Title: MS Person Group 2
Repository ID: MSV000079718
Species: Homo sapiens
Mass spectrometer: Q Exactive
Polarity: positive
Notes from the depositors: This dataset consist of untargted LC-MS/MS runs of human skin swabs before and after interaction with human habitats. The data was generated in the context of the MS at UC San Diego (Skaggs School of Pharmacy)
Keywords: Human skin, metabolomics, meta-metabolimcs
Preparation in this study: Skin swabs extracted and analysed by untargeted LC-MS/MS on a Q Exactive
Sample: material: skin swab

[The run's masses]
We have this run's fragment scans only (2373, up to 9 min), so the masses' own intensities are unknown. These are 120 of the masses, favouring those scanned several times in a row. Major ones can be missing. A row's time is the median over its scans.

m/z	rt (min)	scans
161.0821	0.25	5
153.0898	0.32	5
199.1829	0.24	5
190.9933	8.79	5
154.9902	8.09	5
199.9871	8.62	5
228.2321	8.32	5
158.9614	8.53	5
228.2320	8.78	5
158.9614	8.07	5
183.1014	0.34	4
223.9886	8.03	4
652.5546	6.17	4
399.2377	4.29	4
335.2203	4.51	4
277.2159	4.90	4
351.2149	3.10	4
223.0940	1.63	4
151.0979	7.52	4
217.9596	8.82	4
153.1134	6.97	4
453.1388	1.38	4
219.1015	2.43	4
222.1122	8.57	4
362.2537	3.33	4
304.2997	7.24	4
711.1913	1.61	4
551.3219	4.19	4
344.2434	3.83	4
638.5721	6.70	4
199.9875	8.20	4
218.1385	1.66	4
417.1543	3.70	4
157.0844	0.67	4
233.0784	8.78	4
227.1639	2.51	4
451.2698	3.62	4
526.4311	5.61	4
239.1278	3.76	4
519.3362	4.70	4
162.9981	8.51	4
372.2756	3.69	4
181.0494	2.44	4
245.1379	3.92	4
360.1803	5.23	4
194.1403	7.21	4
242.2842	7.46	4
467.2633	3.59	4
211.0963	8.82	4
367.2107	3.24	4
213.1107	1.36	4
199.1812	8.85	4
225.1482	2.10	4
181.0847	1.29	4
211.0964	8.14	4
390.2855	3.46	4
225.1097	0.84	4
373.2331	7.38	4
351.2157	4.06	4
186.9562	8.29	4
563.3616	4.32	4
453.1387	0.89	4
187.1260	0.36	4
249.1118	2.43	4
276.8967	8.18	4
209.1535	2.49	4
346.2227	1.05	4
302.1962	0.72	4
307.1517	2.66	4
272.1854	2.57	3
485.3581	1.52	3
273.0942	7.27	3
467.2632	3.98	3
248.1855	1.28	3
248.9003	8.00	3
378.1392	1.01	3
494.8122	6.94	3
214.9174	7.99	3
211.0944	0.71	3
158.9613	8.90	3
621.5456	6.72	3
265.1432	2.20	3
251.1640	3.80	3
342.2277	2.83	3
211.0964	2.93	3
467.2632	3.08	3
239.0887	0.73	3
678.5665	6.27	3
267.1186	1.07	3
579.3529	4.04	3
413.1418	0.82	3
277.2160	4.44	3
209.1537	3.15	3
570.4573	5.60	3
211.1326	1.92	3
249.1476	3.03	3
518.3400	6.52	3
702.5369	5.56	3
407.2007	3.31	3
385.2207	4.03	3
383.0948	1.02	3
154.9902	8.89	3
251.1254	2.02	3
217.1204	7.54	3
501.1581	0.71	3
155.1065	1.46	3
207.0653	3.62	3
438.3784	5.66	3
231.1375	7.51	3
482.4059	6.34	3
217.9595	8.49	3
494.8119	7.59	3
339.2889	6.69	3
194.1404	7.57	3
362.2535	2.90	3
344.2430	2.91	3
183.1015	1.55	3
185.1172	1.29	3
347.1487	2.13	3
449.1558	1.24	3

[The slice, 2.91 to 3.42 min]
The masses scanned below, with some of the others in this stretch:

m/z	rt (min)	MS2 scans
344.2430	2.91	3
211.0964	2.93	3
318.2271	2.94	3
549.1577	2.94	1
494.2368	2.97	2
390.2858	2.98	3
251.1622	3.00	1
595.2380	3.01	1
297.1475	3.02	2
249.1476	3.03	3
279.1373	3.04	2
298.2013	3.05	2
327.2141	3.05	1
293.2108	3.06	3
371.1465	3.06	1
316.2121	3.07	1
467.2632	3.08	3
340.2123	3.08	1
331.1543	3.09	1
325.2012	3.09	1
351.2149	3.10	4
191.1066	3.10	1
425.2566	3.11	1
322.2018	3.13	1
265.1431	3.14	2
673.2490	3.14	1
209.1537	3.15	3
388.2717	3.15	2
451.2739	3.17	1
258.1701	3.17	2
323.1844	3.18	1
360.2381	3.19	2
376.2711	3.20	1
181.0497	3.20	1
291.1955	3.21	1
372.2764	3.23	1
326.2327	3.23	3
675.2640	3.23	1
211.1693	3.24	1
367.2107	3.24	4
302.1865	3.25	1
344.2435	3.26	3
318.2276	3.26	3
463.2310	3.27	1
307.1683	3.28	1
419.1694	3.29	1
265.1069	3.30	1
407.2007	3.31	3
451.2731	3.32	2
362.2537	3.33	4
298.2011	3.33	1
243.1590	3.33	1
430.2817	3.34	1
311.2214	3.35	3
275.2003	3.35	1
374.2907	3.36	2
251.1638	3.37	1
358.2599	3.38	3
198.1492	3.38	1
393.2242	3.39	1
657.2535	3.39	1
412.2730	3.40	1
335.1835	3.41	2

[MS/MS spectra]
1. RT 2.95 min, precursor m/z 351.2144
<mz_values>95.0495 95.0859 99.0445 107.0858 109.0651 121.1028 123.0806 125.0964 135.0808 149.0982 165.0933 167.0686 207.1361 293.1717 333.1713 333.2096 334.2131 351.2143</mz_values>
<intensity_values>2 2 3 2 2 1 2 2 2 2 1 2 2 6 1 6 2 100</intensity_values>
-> Ion C18H32NaO5+, likely [M+Na]+ of C18H32O5; structure open. This ion alone may not settle the call. Confidence 0.78.
Peak formulas, by exact mass:
  351.2143 precursor
  293.1717 C15H26NaO4+ loss of C3H6O
  207.1361 C11H20NaO2+
  167.0686 C7H12NaO3+
  109.0651 C7H9O+
  107.0858 C8H11+
  99.0445 C5H7O2+
  95.0859 C7H11+
  95.0495 C6H7O+

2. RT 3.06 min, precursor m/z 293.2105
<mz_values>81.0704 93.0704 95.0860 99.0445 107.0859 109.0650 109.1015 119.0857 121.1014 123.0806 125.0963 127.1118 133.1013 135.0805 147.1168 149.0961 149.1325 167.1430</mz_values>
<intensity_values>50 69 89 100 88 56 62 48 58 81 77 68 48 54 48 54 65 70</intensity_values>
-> The ion is C18H29O3+. Confidence 1.00.
Peak formulas, by exact mass:
  167.1430 C11H19O+
  149.1325 C11H17+
  149.0961 C10H13O+
  147.1168 C11H15+
  133.1013 C10H13+
  127.1118 C8H15O+
  119.0857 C9H11+
  109.1015 C8H13+
  109.0650 C7H9O+
  107.0859 C8H11+
  99.0445 C5H7O2+
  95.0860 C7H11+
  93.0704 C7H9+
  81.0704 C6H9+

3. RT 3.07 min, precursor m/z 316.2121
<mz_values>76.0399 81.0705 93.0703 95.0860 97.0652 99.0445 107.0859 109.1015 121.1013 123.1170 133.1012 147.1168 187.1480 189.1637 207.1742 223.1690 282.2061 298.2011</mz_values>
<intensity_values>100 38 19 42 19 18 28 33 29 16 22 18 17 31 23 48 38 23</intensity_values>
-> Ion C16H30NO5+, likely [M+H]+ of C16H29NO5; structure open. Confidence 0.92. Class: Carboxylic acids and derivatives.
Peak formulas, by exact mass:
  298.2011 C16H28NO4+ loss of H2O
  223.1690 C14H23O2+ loss of C2H7NO3
  207.1742 C14H23O+
  189.1637 C14H21+
  187.1480 C14H19+
  147.1168 C11H15+
  133.1012 C10H13+
  123.1170 C9H15+
  109.1015 C8H13+
  107.0859 C8H11+
  99.0445 C5H7O2+
  97.0652 C6H9O+
  95.0860 C7H11+
  93.0703 C7H9+
  81.0705 C6H9+
  76.0399 C2H6NO2+

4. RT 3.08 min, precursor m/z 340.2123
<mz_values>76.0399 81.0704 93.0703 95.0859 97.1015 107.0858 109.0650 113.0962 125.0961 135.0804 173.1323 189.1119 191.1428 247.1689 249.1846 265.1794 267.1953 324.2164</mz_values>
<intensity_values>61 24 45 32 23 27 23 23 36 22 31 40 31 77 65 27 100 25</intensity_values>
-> Ion formula probably C18H30NO5+. Confidence 0.77.
Peak formulas, by exact mass:
  267.1953 C16H27O3+ loss of C2H3NO2
  265.1794 C16H25O3+ loss of C2H5NO2
  249.1846 C16H25O2+ loss of C2H5NO3
  247.1689 C16H23O2+ loss of C2H7NO3
  191.1428 C13H19O+
  189.1119 C9H17O4+
  173.1323 C13H17+
  113.0962 C7H13O+
  109.0650 C7H9O+
  107.0858 C8H11+
  97.1015 C7H13+
  95.0859 C7H11+
  93.0703 C7H9+
  81.0704 C6H9+
  76.0399 C2H6NO2+

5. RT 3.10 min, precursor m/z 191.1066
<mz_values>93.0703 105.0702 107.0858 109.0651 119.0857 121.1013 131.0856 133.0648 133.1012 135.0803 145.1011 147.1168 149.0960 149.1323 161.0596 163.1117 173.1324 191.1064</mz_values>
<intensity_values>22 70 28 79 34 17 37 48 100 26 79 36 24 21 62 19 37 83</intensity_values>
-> The ion is C12H15O2+. Confidence 1.00.
Peak formulas, by exact mass:
  191.1064 precursor
  163.1117 C11H15O+ loss of CO
  161.0596 C10H9O2+ loss of C2H6
  149.0960 C10H13O+ loss of C2H2O
  147.1168 C11H15+ loss of CO2
  145.1011 C11H13+ loss of CH2O2
  133.1012 C10H13+ loss of C2H2O2
  133.0648 C9H9O+ loss of C3H6O
  131.0856 C10H11+ loss of C2H4O2
  119.0857 C9H11+ loss of C3H4O2
  109.0651 C7H9O+ loss of C5H6O
  107.0858 C8H11+ loss of C4H4O2
  105.0702 C8H9+ loss of C4H6O2
  93.0703 C7H9+ loss of C5H6O2

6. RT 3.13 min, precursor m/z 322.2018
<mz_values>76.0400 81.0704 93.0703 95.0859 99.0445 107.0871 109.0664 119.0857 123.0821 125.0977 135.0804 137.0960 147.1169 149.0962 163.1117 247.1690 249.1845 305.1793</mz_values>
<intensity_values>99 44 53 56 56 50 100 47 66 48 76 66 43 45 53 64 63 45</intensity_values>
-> By mass alone: 149.0962 C10H13O+, 147.1169 C11H15+, 119.0857 C9H11+, 99.0445 C5H7O2+, 95.0859 C7H11+, 93.0703 C7H9+, 81.0704 C6H9+, 76.0400 C2H6NO2+.

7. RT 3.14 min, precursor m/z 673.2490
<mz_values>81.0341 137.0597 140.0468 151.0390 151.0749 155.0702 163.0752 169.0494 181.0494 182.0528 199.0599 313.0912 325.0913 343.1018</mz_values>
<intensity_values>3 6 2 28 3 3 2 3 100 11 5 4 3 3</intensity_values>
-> The ion is C34H41O14+. Confidence 0.97.
Peak formulas, by exact mass:
  199.0599 C9H11O5+
  181.0494 C9H9O4+
  151.0390 C8H7O3+
  137.0597 C8H9O2+

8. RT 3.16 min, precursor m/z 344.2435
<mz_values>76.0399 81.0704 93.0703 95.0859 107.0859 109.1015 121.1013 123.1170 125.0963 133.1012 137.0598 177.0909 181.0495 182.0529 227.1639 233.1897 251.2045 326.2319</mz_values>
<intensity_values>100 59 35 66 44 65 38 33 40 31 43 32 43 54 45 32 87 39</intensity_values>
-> Ion formula probably C18H34NO5+. Confidence 0.56.
Peak formulas, by exact mass:
  326.2319 C18H32NO4+ loss of H2O
  233.1897 C16H25O+
  227.1639 C13H23O3+
  181.0495 C9H9O4+
  177.0909 C11H13O2+
  137.0598 C8H9O2+
  133.1012 C10H13+
  123.1170 C9H15+
  109.1015 C8H13+
  107.0859 C8H11+
  95.0859 C7H11+
  93.0703 C7H9+
  81.0704 C6H9+
  76.0399 C2H6NO2+
Structure candidates for C18H33NO5 [M+H]+, most likely first:
  O=C(O)CNC(=O)CCCCCCCCC(=O)CCCCCCO (in silico): 13%
  not listed: 87%

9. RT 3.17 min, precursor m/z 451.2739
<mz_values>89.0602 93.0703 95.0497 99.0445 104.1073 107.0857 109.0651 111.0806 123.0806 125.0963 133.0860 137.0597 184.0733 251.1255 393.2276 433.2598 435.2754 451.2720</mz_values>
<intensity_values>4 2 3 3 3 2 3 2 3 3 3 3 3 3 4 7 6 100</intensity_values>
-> By mass alone: 133.0860 C6H13O3+, 111.0806 C7H11O+, 109.0651 C7H9O+, 107.0857 C8H11+, 104.1073 C5H14NO+, 99.0445 C5H7O2+, 95.0497 C6H7O+, 93.0703 C7H9+, 89.0602 C4H9O2+. Often a marker: 133.0860 (polyethylene glycol unit), 104.1073 (choline), 89.0602 (polyethylene glycol unit); isomers are possible.

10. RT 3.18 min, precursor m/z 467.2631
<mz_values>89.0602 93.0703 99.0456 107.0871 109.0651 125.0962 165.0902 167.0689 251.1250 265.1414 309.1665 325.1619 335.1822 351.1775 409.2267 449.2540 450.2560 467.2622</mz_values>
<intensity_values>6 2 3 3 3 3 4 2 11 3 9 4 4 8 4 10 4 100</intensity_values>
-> Losses from the precursor: H2O to 449.2540. By mass alone: 109.0651 C7H9O+, 93.0703 C7H9+, 89.0602 C4H9O2+. Often a marker: 89.0602 (polyethylene glycol unit); isomers are possible.

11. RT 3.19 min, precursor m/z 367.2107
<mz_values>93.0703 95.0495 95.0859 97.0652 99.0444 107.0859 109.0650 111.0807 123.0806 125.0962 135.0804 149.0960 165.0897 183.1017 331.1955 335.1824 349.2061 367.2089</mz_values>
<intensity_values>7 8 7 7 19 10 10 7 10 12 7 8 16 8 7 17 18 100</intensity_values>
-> By mass alone: 111.0807 C7H11O+, 109.0650 C7H9O+, 107.0859 C8H11+, 99.0444 C5H7O2+, 97.0652 C6H9O+, 95.0859 C7H11+, 95.0495 C6H7O+, 93.0703 C7H9+.

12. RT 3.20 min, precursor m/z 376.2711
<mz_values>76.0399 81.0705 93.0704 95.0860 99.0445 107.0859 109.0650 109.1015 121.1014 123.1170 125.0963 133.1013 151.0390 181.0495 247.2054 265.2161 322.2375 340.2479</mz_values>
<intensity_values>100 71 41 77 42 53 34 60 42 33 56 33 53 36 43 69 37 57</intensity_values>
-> By mass alone: 133.1013 C10H13+, 123.1170 C9H15+, 109.1015 C8H13+, 109.0650 C7H9O+, 107.0859 C8H11+, 99.0445 C5H7O2+, 95.0860 C7H11+, 93.0704 C7H9+, 81.0705 C6H9+, 76.0399 C2H6NO2+.

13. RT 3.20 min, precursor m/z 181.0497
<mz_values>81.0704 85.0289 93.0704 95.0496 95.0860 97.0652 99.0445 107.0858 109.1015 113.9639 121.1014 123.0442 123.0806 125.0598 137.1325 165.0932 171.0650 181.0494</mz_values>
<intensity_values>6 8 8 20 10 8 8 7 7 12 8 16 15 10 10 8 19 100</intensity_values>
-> The ion is C9H9O4+. May be an in-source fragment.

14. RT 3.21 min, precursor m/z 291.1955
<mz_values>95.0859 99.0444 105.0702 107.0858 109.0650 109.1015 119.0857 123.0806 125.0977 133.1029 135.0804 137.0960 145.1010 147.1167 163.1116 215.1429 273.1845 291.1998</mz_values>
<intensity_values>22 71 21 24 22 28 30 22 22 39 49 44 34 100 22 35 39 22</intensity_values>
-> The ion is C18H27O3+. Confidence 1.00.
Peak formulas, by exact mass:
  273.1845 C18H25O2+ loss of H2O
  215.1429 C15H19O+ loss of C3H8O2
  163.1116 C11H15O+
  147.1167 C11H15+
  145.1010 C11H13+
  137.0960 C9H13O+
  119.0857 C9H11+
  109.1015 C8H13+
  109.0650 C7H9O+
  107.0858 C8H11+
  105.0702 C8H9+
  99.0444 C5H7O2+
  95.0859 C7H11+

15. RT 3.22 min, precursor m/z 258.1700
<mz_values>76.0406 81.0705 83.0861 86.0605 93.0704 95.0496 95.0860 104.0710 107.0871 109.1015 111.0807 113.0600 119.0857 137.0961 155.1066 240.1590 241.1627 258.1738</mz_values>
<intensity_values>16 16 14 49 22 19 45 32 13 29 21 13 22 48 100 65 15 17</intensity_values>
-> The ion is C13H24NO4+. Confidence 0.99.
Peak formulas, by exact mass:
  240.1590 C13H22NO3+ loss of H2O
  155.1066 C9H15O2+
  137.0961 C9H13O+
  119.0857 C9H11+
  113.0600 C6H9O2+
  111.0807 C7H11O+
  109.1015 C8H13+
  104.0710 C4H10NO2+
  95.0860 C7H11+
  95.0496 C6H7O+
  93.0704 C7H9+
  86.0605 C4H8NO+
  83.0861 C6H11+
  81.0705 C6H9+

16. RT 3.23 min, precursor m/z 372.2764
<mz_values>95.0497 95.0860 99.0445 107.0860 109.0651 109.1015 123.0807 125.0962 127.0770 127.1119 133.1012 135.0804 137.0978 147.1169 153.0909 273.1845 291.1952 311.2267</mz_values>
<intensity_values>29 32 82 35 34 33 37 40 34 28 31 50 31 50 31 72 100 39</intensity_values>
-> By mass alone: 147.1169 C11H15+, 133.1012 C10H13+, 127.1119 C8H15O+, 109.1015 C8H13+, 109.0651 C7H9O+, 107.0860 C8H11+, 99.0445 C5H7O2+, 95.0860 C7H11+, 95.0497 C6H7O+.

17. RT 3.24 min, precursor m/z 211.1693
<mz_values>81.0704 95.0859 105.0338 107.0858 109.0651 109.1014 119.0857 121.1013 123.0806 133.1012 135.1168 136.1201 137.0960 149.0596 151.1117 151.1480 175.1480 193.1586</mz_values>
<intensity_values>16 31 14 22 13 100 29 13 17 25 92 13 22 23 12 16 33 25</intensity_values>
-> The ion is C13H23O2+. Confidence 1.00.
Peak formulas, by exact mass:
  193.1586 C13H21O+ loss of H2O
  175.1480 C13H19+ loss of 2 H2O
  151.1480 C11H19+ loss of C2H4O2
  151.1117 C10H15O+ loss of C3H8O
  137.0960 C9H13O+ loss of C4H10O
  135.1168 C10H15+ loss of C3H8O2
  133.1012 C10H13+
  109.1014 C8H13+
  109.0651 C7H9O+
  107.0858 C8H11+
  95.0859 C7H11+
  81.0704 C6H9+

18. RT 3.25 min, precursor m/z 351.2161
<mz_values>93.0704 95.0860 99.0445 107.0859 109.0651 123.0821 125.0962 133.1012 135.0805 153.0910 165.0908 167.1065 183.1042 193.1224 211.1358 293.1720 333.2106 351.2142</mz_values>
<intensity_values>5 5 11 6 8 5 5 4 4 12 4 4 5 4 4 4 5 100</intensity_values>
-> Ranked ion formulas (unconfirmed): C20H31O5+, score 0.46. By mass alone: 133.1012 C10H13+, 109.0651 C7H9O+, 107.0859 C8H11+, 99.0445 C5H7O2+, 95.0860 C7H11+, 93.0704 C7H9+.

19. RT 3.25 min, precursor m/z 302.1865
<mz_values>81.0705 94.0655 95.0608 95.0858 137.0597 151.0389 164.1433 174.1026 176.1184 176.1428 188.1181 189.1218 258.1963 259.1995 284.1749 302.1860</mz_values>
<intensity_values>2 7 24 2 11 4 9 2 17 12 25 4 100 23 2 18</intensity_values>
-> Best formula C17H23N3O2 as [M+H]+; not identified further.
Peak formulas, by exact mass:
  302.1860 precursor
  258.1963 C16H24N3+ loss of CO2
  188.1181 C11H14N3+
  176.1428 C12H18N+
  176.1184 C10H14N3+
  164.1433 C11H18N+
  137.0597 C8H9O2+
  95.0608 C5H7N2+
  94.0655 C6H8N+

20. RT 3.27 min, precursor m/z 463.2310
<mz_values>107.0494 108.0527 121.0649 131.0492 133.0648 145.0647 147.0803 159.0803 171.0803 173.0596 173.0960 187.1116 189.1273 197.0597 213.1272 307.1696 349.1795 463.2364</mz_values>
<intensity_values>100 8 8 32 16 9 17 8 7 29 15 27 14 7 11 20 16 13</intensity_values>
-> Tentative: 2-[1,7-bis(4-hydroxyphenyl)heptan-3-yloxy]-6-(hydroxymethyl)oxane-3,4,5-triol (C25H34O8, [M+H]+), OCC1OC(OC(CCCCc2ccc(O)cc2)CCc2ccc(O)cc2)C(O)C(O)C1O, or a close isomer. (Diarylheptanoids).
Peak formulas, by exact mass:
  463.2364 precursor
  349.1795 C23H25O3+
  213.1272 C15H17O+
  197.0597 C13H9O2+
  189.1273 C13H17O+
  187.1116 C13H15O+
  173.0960 C12H13O+
  173.0596 C11H9O2+
  171.0803 C12H11O+
  159.0803 C11H11O+
  147.0803 C10H11O+
  145.0647 C10H9O+
  133.0648 C9H9O+
  131.0492 C9H7O+
  121.0649 C8H9O+
  107.0494 C7H7O+

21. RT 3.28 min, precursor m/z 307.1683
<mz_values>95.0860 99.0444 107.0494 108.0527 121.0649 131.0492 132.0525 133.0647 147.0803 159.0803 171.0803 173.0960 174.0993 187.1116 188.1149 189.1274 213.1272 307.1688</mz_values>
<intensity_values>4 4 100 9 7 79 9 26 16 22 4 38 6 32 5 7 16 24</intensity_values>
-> The ion is C21H23O2+. Confidence 0.98.
Peak formulas, by exact mass:
  307.1688 precursor
  213.1272 C15H17O+ loss of C6H6O
  189.1274 C13H17O+
  187.1116 C13H15O+
  173.0960 C12H13O+
  159.0803 C11H11O+
  147.0803 C10H11O+
  133.0647 C9H9O+
  131.0492 C9H7O+
  121.0649 C8H9O+
  107.0494 C7H7O+
  99.0444 C5H7O2+

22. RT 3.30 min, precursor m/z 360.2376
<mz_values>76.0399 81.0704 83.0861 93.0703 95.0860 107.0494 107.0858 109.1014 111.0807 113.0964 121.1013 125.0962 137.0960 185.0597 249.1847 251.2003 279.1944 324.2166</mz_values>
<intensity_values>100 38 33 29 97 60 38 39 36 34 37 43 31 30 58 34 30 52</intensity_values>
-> Ion C18H34NO6+, likely [M+H]+ of C18H33NO6; structure open. Confidence 0.87.
Peak formulas, by exact mass:
  324.2166 C18H30NO4+ loss of 2 H2O
  251.2003 C16H27O2+
  249.1847 C16H25O2+
  185.0597 C12H9O2+
  137.0960 C9H13O+
  113.0964 C7H13O+
  111.0807 C7H11O+
  109.1014 C8H13+
  107.0858 C8H11+
  107.0494 C7H7O+
  95.0860 C7H11+
  93.0703 C7H9+
  83.0861 C6H11+
  81.0704 C6H9+
  76.0399 C2H6NO2+

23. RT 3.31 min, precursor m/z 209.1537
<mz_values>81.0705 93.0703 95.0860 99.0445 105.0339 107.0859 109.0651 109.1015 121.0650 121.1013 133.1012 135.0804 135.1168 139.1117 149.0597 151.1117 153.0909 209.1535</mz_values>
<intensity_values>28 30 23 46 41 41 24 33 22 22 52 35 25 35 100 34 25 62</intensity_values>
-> Ion C13H21O2+, likely [M+H]+ of C13H20O2; structure open. Confidence 0.84.
Peak formulas, by exact mass:
  209.1535 precursor
  153.0909 C9H13O2+ loss of C4H8
  151.1117 C10H15O+ loss of C3H6O
  139.1117 C9H15O+ loss of C4H6O
  135.1168 C10H15+ loss of C3H6O2
  133.1012 C10H13+ loss of C3H8O2
  121.0650 C8H9O+ loss of C5H12O
  109.1015 C8H13+
  109.0651 C7H9O+
  107.0859 C8H11+
  105.0339 C7H5O+
  99.0445 C5H7O2+
  95.0860 C7H11+
  93.0703 C7H9+
  81.0705 C6H9+
Structure candidates for C13H20O2 [M+H]+, most likely first:
  CC(=O)C=CC12OC1(C)CCCC2(C)C: 5%
  hydroxy-beta-ionone, CC(=O)C=CC1=C(C)CC(O)CC1(C)C: 5%
  not listed: 90%

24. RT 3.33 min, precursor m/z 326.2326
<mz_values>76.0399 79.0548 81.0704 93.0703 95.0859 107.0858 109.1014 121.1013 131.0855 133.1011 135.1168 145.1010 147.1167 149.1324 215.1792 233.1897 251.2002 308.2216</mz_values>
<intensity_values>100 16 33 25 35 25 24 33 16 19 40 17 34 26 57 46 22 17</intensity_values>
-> The ion is C18H32NO4+. Confidence 0.99. Class: Carboxylic acids and derivatives.
Peak formulas, by exact mass:
  308.2216 C18H30NO3+ loss of H2O
  251.2002 C16H27O2+ loss of C2H5NO2
  233.1897 C16H25O+ loss of C2H7NO3
  215.1792 C16H23+
  149.1324 C11H17+
  147.1167 C11H15+
  145.1010 C11H13+
  135.1168 C10H15+
  133.1011 C10H13+
  131.0855 C10H11+
  109.1014 C8H13+
  107.0858 C8H11+
  95.0859 C7H11+
  93.0703 C7H9+
  81.0704 C6H9+
  79.0548 C6H7+
  76.0399 C2H6NO2+

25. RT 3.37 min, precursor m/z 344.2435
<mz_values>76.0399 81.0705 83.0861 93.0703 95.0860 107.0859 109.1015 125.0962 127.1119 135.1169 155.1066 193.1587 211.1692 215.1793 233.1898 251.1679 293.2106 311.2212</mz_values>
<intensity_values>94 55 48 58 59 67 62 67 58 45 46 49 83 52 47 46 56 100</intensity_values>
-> Ion C18H34NO5+, likely [M+H]+ of C18H33NO5; structure open. Confidence 0.95.
Peak formulas, by exact mass:
  233.1898 C16H25O+
  215.1793 C16H23+
  211.1692 C13H23O2+
  193.1587 C13H21O+
  155.1066 C9H15O2+
  135.1169 C10H15+
  127.1119 C8H15O+
  109.1015 C8H13+
  107.0859 C8H11+
  95.0860 C7H11+
  93.0703 C7H9+
  83.0861 C6H11+
  81.0705 C6H9+
  76.0399 C2H6NO2+

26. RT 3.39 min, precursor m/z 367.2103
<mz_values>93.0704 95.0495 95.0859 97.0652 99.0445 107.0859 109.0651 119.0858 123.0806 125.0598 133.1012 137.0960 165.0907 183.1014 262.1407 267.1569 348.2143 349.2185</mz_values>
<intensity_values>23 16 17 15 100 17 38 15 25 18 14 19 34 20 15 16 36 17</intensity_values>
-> By mass alone: 133.1012 C10H13+, 125.0598 C7H9O2+, 119.0858 C9H11+, 109.0651 C7H9O+, 107.0859 C8H11+, 99.0445 C5H7O2+, 97.0652 C6H9O+, 95.0859 C7H11+, 95.0495 C6H7O+, 93.0704 C7H9+.

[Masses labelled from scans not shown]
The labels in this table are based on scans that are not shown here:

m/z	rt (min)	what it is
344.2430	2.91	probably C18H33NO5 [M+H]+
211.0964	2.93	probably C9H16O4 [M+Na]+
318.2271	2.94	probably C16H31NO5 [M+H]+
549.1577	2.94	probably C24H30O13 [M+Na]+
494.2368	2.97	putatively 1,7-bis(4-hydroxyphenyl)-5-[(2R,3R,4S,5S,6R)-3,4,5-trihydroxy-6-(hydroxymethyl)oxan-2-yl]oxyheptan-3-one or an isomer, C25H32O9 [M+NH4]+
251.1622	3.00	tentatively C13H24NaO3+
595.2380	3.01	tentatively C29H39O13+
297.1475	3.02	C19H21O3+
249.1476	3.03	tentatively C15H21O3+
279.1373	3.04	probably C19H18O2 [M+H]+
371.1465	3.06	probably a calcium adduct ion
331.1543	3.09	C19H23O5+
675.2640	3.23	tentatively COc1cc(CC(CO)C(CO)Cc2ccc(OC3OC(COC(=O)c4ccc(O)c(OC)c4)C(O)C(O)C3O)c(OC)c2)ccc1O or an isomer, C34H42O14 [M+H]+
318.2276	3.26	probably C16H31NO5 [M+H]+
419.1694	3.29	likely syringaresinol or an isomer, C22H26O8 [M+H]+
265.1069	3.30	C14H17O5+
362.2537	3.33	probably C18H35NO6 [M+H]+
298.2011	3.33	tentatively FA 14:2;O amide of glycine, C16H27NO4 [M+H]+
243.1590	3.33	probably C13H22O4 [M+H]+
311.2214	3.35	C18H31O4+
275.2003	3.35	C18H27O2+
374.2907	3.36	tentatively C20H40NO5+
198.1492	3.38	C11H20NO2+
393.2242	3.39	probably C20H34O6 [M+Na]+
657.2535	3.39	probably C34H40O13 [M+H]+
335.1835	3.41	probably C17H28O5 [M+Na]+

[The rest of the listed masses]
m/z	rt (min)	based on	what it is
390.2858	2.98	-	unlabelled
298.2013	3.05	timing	probably [M+H-H2O]+ of the molecule that gives 316.2121 (C16H29NO5)
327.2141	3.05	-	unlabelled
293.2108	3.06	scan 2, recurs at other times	C18H29O3+ (perhaps background, or a peak's tail)
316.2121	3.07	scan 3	probably C16H29NO5 [M+H]+
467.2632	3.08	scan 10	unlabelled
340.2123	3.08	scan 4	tentatively C18H30NO5+
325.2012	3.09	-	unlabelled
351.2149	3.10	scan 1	probably C18H32O5 [M+Na]+
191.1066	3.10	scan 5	C12H15O2+
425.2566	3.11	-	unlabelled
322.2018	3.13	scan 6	unlabelled
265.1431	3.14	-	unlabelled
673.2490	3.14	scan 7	C34H41O14+
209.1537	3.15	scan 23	probably C13H20O2 [M+H]+
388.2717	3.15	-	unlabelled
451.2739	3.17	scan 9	unlabelled
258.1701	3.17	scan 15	C13H24NO4+
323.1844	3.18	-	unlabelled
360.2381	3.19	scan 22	probably C18H33NO6 [M+H]+
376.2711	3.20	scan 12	unlabelled
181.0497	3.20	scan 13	probably C9H9O4+
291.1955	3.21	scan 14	C18H27O3+
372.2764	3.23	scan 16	unlabelled
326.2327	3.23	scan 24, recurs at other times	C18H32NO4+ (perhaps background, or a peak's tail)
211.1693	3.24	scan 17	C13H23O2+
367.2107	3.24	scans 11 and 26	unlabelled
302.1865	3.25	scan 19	probably C17H23N3O2 [M+H]+
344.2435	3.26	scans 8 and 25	probably C18H33NO5 [M+H]+
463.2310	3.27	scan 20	tentatively 2-[1,7-bis(4-hydroxyphenyl)heptan-3-yloxy]-6-(hydroxymethyl)oxane-3,4,5-triol or an isomer, C25H34O8 [M+H]+
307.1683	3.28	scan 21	C21H23O2+
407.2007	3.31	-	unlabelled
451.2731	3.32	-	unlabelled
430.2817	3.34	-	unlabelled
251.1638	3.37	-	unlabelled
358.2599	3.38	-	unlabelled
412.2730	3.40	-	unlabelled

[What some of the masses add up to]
- At 3.07 min, 2 masses probably come from one molecule, C16H29NO5: 316.2121 [M+H]+ and 298.2013 [M+H-H2O]+.